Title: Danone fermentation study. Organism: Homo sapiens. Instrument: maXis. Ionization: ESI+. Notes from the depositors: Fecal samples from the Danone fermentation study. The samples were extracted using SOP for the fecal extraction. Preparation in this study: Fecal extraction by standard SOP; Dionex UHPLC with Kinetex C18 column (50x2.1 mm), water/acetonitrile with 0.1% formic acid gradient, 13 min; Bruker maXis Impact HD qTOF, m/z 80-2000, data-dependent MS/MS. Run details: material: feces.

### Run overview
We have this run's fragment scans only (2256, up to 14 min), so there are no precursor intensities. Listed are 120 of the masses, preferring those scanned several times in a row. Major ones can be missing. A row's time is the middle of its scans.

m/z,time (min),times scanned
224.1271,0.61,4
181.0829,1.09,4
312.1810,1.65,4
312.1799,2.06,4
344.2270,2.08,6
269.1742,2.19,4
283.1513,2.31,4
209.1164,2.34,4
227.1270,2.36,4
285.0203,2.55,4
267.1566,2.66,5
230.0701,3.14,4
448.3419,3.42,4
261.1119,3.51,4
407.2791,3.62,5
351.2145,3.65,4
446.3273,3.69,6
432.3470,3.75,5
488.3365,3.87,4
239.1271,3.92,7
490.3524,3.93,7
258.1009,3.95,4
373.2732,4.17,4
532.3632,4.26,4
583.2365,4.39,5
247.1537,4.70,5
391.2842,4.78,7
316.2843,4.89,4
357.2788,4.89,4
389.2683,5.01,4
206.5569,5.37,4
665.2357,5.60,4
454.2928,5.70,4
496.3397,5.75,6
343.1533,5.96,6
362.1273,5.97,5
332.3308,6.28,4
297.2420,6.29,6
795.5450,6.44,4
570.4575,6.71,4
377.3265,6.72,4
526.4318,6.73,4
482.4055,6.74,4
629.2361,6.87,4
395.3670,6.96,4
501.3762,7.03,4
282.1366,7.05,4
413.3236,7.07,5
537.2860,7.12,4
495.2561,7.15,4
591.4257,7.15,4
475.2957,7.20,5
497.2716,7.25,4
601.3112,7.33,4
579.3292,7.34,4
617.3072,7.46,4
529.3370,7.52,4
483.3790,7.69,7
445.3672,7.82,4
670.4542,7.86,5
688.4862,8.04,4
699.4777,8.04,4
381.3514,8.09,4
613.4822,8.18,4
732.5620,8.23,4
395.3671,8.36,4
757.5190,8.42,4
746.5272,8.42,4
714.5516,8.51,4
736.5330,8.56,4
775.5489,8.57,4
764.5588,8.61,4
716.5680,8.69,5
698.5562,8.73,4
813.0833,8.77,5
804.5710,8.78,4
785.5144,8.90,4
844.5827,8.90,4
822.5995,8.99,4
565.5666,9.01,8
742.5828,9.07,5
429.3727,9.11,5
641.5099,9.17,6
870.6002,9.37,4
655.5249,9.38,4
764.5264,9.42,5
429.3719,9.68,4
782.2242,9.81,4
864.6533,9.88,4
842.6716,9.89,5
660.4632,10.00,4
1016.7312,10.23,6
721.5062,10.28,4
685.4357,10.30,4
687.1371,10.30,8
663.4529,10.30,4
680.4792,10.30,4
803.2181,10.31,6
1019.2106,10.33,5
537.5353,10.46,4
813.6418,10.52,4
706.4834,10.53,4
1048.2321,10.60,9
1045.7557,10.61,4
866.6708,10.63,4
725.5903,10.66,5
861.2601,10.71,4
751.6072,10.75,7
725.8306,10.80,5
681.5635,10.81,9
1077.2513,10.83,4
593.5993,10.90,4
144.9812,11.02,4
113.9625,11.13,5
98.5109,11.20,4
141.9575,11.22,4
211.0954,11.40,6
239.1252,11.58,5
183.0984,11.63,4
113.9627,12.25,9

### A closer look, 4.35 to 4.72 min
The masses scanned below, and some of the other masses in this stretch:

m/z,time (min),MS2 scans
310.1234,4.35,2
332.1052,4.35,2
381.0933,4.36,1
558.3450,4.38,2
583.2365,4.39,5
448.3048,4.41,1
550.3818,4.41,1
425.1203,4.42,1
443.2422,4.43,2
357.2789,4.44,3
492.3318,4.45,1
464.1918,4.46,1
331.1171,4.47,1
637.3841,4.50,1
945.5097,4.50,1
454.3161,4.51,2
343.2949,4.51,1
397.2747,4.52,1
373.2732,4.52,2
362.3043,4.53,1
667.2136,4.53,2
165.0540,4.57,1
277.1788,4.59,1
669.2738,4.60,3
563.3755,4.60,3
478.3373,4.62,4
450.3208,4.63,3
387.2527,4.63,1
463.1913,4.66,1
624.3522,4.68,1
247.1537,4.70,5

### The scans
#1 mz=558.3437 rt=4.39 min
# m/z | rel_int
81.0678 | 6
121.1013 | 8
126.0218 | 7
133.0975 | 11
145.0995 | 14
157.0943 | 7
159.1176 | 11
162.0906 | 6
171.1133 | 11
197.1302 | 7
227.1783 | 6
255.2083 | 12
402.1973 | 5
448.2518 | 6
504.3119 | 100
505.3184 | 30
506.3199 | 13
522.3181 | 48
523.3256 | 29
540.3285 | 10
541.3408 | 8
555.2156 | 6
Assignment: Tentative composition C32H48NO7+.
Assigned peaks: 121.1013 C9H13+ | 145.0995 C11H13+ | 162.0906 C10H12NO+ | 197.1302 C15H17+ | 227.1783 C17H23+ | 255.2083 C19H27+ | 505.3184 C32H43NO4+• | 522.3181 C32H44NO5+ | 523.3256 C32H45NO5+• | 540.3285 C32H46NO6+

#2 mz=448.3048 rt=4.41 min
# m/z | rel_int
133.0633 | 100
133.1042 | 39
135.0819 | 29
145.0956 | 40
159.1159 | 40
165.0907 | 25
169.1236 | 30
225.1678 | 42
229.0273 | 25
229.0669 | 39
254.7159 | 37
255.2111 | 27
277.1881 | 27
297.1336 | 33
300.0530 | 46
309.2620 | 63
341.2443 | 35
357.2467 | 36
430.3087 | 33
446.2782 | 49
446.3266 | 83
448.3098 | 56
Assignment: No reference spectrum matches. No formula scored well. By mass alone: 165.0907 C10H13O2+, 159.1159 C12H15+, 145.0956 C6H13N2O2+.

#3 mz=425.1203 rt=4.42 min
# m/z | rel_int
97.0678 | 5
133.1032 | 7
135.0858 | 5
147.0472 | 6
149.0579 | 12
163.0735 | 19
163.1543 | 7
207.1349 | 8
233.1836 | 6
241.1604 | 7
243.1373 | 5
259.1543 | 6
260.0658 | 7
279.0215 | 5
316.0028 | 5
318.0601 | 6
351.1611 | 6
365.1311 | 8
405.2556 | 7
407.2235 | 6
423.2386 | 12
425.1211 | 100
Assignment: Tentative composition C21H22NaO8+. This scan alone may not settle the call.

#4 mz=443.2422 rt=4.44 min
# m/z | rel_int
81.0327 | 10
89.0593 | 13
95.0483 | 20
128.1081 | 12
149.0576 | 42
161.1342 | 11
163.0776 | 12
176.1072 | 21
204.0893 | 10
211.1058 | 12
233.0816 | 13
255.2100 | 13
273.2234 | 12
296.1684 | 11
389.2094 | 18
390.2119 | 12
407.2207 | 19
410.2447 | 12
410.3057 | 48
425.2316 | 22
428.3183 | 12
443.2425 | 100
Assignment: Tentative composition C26H35O6+.

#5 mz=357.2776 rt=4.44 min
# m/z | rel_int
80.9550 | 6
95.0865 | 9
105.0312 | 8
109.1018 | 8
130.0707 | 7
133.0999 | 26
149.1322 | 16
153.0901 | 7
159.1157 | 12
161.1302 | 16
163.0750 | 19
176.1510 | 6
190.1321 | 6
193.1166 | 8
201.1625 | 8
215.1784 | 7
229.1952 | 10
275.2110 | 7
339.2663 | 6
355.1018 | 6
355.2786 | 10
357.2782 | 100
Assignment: Ion formula C24H37O2+; adduct and structure open.

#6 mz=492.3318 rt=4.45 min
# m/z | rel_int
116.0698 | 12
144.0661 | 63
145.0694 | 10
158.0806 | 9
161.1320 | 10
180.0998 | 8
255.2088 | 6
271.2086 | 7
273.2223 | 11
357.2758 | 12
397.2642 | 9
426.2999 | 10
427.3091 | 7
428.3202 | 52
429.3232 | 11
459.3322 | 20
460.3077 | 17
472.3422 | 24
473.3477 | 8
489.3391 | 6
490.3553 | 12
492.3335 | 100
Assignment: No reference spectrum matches. No formula scored well. By mass alone: 161.1320 C12H17+, 158.0806 C7H12NO3+, 116.0698 C5H10NO2+.

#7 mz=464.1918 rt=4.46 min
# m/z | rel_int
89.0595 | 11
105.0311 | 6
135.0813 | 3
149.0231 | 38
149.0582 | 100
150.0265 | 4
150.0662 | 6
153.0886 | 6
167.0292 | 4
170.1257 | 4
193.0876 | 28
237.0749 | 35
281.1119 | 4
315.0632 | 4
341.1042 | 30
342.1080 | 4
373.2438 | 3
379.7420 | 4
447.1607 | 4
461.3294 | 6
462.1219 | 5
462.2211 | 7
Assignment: Tentative composition C23H30NO9+.
Assigned peaks: 89.0595 C4H9O2+ | 149.0231 C8H5O3+ | 149.0582 C9H9O2+ | 193.0876 C14H11N+• | 237.0749 C12H13O5+

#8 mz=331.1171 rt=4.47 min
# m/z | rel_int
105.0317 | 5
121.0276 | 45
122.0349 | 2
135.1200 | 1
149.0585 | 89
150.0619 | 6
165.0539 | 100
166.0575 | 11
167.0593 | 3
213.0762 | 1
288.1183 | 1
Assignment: Ion C18H19O6+, likely [M+H]+ of C18H18O6; structure open. Likely class: Benzene and substituted derivatives.
Chance of each structure for C18H18O6 [M+H]+: O=C(OCCOCCOC(=O)c1ccc(O)cc1)c1ccccc1 (in silico), p=15% | O=C(OCCOCCOC(=O)c1ccccc1O)c1ccccc1 (in silico), p=3% | not listed, p=82%
Assigned peaks: 121.0276 C7H5O2+ | 149.0585 C9H9O2+ | 165.0539 C9H9O3+

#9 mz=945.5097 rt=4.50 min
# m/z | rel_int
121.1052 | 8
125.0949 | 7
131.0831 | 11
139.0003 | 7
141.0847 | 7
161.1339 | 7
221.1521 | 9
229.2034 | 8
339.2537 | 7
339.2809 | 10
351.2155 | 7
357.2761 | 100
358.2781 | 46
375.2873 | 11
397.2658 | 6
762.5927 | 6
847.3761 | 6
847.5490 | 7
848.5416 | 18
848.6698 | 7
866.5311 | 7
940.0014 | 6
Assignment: Tentative composition C48H81O14S2+. This scan alone may not settle the call.
Assigned peaks: 125.0949 C8H13O+ | 221.1521 C14H21O2+ | 357.2761 C24H37O2+ | 375.2873 C24H39O3+ | 847.5490 C48H79O12+ | 848.5416 C48H80O10S+•

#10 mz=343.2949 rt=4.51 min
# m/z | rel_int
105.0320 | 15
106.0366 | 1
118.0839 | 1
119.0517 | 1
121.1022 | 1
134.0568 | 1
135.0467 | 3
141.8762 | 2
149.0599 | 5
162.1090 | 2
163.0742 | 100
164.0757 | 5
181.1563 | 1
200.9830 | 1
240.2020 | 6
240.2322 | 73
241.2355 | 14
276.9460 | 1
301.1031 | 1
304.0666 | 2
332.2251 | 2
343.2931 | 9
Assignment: Tentative composition C19H39N2O3+. This scan alone may not settle the call.
Assigned peaks: 105.0320 C7H5O+ | 163.0742 C10H11O2+ | 240.2322 C15H30NO+ | 343.2931 C19H39N2O3+ precursor

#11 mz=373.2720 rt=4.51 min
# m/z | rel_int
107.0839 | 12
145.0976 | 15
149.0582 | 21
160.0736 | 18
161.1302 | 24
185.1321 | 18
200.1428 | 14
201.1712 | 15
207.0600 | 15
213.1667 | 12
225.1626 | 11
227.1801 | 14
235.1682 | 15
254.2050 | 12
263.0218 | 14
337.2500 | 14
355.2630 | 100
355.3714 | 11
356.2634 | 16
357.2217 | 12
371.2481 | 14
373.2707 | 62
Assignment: Tentative composition C24H37O3+.

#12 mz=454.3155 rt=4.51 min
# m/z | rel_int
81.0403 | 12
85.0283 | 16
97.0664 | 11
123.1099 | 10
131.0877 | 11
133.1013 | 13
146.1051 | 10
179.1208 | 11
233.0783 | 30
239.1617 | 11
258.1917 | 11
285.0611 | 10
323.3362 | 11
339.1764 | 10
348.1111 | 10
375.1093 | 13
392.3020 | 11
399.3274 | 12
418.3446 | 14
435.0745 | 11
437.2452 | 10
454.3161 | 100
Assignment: Tentative composition C25H44NO6+.

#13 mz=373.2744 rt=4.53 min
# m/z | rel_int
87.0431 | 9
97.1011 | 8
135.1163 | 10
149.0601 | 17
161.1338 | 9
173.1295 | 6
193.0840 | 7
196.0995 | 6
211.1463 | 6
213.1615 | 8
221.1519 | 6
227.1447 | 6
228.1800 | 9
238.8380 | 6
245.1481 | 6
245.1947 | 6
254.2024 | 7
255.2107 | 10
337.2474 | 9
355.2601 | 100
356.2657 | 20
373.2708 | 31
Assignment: Ion formula C24H37O3+; adduct and structure open. Likely class: Steroids and steroid derivatives.
Assigned peaks: 87.0431 C4H7O2+ | 97.1011 C7H13+ | 135.1163 C10H15+ | 193.0840 C11H13O3+ | 211.1463 C16H19+ | 213.1615 C16H21+ | 221.1519 C14H21O2+ | 255.2107 C19H27+ | 355.2601 C24H35O2+ | 373.2708 C24H37O3+ precursor

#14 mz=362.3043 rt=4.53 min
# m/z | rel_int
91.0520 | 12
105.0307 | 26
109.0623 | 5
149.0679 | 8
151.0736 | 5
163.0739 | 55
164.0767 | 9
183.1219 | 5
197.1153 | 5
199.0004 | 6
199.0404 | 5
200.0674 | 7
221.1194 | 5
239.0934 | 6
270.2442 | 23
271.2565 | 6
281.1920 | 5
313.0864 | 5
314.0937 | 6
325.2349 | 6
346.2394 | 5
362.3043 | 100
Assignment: Tentative composition C23H40NO2+.

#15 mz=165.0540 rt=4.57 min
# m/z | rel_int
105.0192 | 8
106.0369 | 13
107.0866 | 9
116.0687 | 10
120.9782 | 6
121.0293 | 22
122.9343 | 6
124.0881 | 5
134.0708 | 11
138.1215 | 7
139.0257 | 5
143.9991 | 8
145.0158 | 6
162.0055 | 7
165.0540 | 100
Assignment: Tentative composition C9H9O3+. This scan alone may not settle the call.

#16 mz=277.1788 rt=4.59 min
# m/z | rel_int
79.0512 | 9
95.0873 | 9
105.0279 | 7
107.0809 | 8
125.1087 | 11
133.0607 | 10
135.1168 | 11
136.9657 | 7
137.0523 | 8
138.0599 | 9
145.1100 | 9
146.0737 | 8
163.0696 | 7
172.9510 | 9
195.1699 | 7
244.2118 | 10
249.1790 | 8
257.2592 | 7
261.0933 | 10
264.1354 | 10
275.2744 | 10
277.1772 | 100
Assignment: Ion formula C17H25O3+; adduct and structure open. This scan alone may not settle the call.

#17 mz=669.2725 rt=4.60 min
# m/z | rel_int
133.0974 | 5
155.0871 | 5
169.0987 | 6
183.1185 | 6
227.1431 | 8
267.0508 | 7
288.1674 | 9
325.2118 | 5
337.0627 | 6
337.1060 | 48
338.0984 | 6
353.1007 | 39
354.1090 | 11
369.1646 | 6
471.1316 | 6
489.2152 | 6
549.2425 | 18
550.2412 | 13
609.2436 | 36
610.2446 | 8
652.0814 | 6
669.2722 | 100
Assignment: Tentative composition C30H46NaO15+. This scan alone may not settle the call.
Assigned peaks: 288.1674 C16H25NaO3+• | 325.2118 C20H30NaO2+ | 337.1060 C20H17O5+ | 338.0984 C16H18O8+• | 353.1007 C20H17O6+ | 354.1090 C20H18O6+• | 369.1646 C20H26NaO5+ | 489.2152 C19H37O14+ | 669.2722 C30H46NaO15+ precursor

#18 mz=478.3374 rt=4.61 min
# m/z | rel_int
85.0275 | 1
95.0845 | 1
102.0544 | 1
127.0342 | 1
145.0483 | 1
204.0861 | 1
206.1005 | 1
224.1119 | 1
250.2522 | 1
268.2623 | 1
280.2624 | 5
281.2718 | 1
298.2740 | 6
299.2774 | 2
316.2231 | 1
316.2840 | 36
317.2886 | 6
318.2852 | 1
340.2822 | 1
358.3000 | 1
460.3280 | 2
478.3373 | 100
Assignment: Ion C24H48NO8+, likely [M+H]+ of C24H47NO8; structure open. Likely class: Sphingolipids.
Assigned peaks: 280.2624 C18H34NO+ | 298.2740 C18H36NO2+ | 316.2840 C18H38NO3+ | 478.3373 C24H48NO8+ precursor

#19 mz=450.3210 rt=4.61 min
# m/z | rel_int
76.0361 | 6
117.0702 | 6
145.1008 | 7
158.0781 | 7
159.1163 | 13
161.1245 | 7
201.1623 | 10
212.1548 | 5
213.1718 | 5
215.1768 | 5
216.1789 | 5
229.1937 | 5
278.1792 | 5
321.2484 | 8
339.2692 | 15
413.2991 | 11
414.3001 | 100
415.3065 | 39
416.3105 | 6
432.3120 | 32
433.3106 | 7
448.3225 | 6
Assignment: Glycoursodeoxycholic acid, CC(CCC(=O)NCC(=O)O)C1CCC2C3C(O)CC4CC(O)CCC4(C)C3CCC12C or a close isomer (C26H43NO5, [M+H]+). Likely class: Steroids and steroid derivatives.
Assigned peaks: 117.0702 C9H9+ | 145.1008 C11H13+ | 159.1163 C12H15+ | 201.1623 C15H21+ | 229.1937 C17H25+ | 414.3001 C26H40NO3+ | 415.3065 C26H41NO3+•

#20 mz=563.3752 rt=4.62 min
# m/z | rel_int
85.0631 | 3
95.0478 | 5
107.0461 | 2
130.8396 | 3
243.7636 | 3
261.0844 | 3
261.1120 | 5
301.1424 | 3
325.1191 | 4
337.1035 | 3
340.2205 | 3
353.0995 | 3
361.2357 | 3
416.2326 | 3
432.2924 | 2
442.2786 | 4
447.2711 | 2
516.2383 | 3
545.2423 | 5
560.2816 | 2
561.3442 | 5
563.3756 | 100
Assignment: Tentative composition C27H56NaO10+. Another ion of the same compound would help confirm this.

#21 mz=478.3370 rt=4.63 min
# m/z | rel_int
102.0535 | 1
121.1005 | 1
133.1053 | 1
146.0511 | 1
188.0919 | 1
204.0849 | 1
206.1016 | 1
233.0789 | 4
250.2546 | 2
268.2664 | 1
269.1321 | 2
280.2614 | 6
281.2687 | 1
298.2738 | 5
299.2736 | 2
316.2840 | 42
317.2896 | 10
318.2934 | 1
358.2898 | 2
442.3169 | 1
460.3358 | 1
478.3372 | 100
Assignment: Ion C24H48NO8+, likely [M+H]+ of C24H47NO8; structure open.
Assigned peaks: 233.0789 C13H13O4+ | 280.2614 C18H34NO+ | 298.2738 C18H36NO2+ | 316.2840 C18H38NO3+ | 478.3372 C24H48NO8+ precursor

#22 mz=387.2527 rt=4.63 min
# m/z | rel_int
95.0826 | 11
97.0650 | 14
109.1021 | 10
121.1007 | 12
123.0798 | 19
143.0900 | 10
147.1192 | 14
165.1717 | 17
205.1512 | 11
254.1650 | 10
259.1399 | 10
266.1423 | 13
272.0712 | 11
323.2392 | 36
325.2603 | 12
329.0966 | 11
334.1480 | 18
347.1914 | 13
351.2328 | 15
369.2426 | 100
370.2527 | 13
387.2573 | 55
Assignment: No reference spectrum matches. No formula scored well. By mass alone: 121.1007 C9H13+, 97.0650 C6H9O+.

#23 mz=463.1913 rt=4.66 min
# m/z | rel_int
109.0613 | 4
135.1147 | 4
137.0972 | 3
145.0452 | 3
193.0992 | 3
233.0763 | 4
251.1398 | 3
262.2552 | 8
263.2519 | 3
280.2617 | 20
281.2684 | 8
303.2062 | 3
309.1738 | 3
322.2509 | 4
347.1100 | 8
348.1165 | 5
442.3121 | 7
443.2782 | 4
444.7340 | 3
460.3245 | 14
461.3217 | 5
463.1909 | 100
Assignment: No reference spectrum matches. No formula scored well.

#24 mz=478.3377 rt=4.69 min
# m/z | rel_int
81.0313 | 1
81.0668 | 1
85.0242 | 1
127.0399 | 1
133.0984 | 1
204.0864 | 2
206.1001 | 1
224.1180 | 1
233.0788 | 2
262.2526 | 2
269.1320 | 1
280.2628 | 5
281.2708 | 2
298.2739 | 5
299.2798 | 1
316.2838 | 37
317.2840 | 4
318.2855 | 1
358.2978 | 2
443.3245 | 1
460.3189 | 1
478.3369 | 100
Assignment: Ion C24H48NO8+, likely [M+H]+ of C24H47NO8; structure open.
Assigned peaks: 204.0864 C8H14NO5+ | 233.0788 C13H13O4+ | 262.2526 C18H32N+ | 280.2628 C18H34NO+ | 298.2739 C18H36NO2+ | 316.2838 C18H38NO3+ | 317.2840 C22H37O+ | 478.3369 C24H48NO8+ precursor

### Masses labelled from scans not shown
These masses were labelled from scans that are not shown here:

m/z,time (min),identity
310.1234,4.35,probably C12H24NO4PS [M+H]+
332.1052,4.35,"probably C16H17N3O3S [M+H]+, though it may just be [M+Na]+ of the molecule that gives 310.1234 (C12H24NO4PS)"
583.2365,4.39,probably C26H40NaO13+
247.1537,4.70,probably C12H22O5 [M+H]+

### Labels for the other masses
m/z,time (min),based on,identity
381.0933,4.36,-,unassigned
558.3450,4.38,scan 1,tentatively C32H48NO7+
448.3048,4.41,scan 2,unassigned
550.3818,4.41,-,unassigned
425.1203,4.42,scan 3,tentatively C21H22NaO8+
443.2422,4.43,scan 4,tentatively C26H35O6+
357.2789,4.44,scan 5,probably C24H37O2+
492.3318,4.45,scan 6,unassigned
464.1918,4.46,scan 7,tentatively C23H30NO9+
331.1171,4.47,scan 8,probably C18H18O6 [M+H]+
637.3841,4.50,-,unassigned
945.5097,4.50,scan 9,tentatively C48H81O14S2+
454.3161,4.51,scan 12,tentatively C25H44NO6+
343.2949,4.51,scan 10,tentatively C19H39N2O3+
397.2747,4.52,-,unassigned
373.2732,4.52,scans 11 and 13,tentatively C24H37O3+
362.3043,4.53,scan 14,tentatively C23H40NO2+
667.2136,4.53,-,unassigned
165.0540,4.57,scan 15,tentatively C9H9O3+
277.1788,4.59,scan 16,probably C17H25O3+
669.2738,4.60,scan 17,tentatively C30H46NaO15+
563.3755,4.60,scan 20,tentatively C27H56NaO10+
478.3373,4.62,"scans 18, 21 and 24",probably C24H47NO8 [M+H]+
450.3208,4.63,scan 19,"Glycoursodeoxycholic acid or an isomer, C26H43NO5 [M+H]+"
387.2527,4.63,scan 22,unassigned
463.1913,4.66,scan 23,unassigned
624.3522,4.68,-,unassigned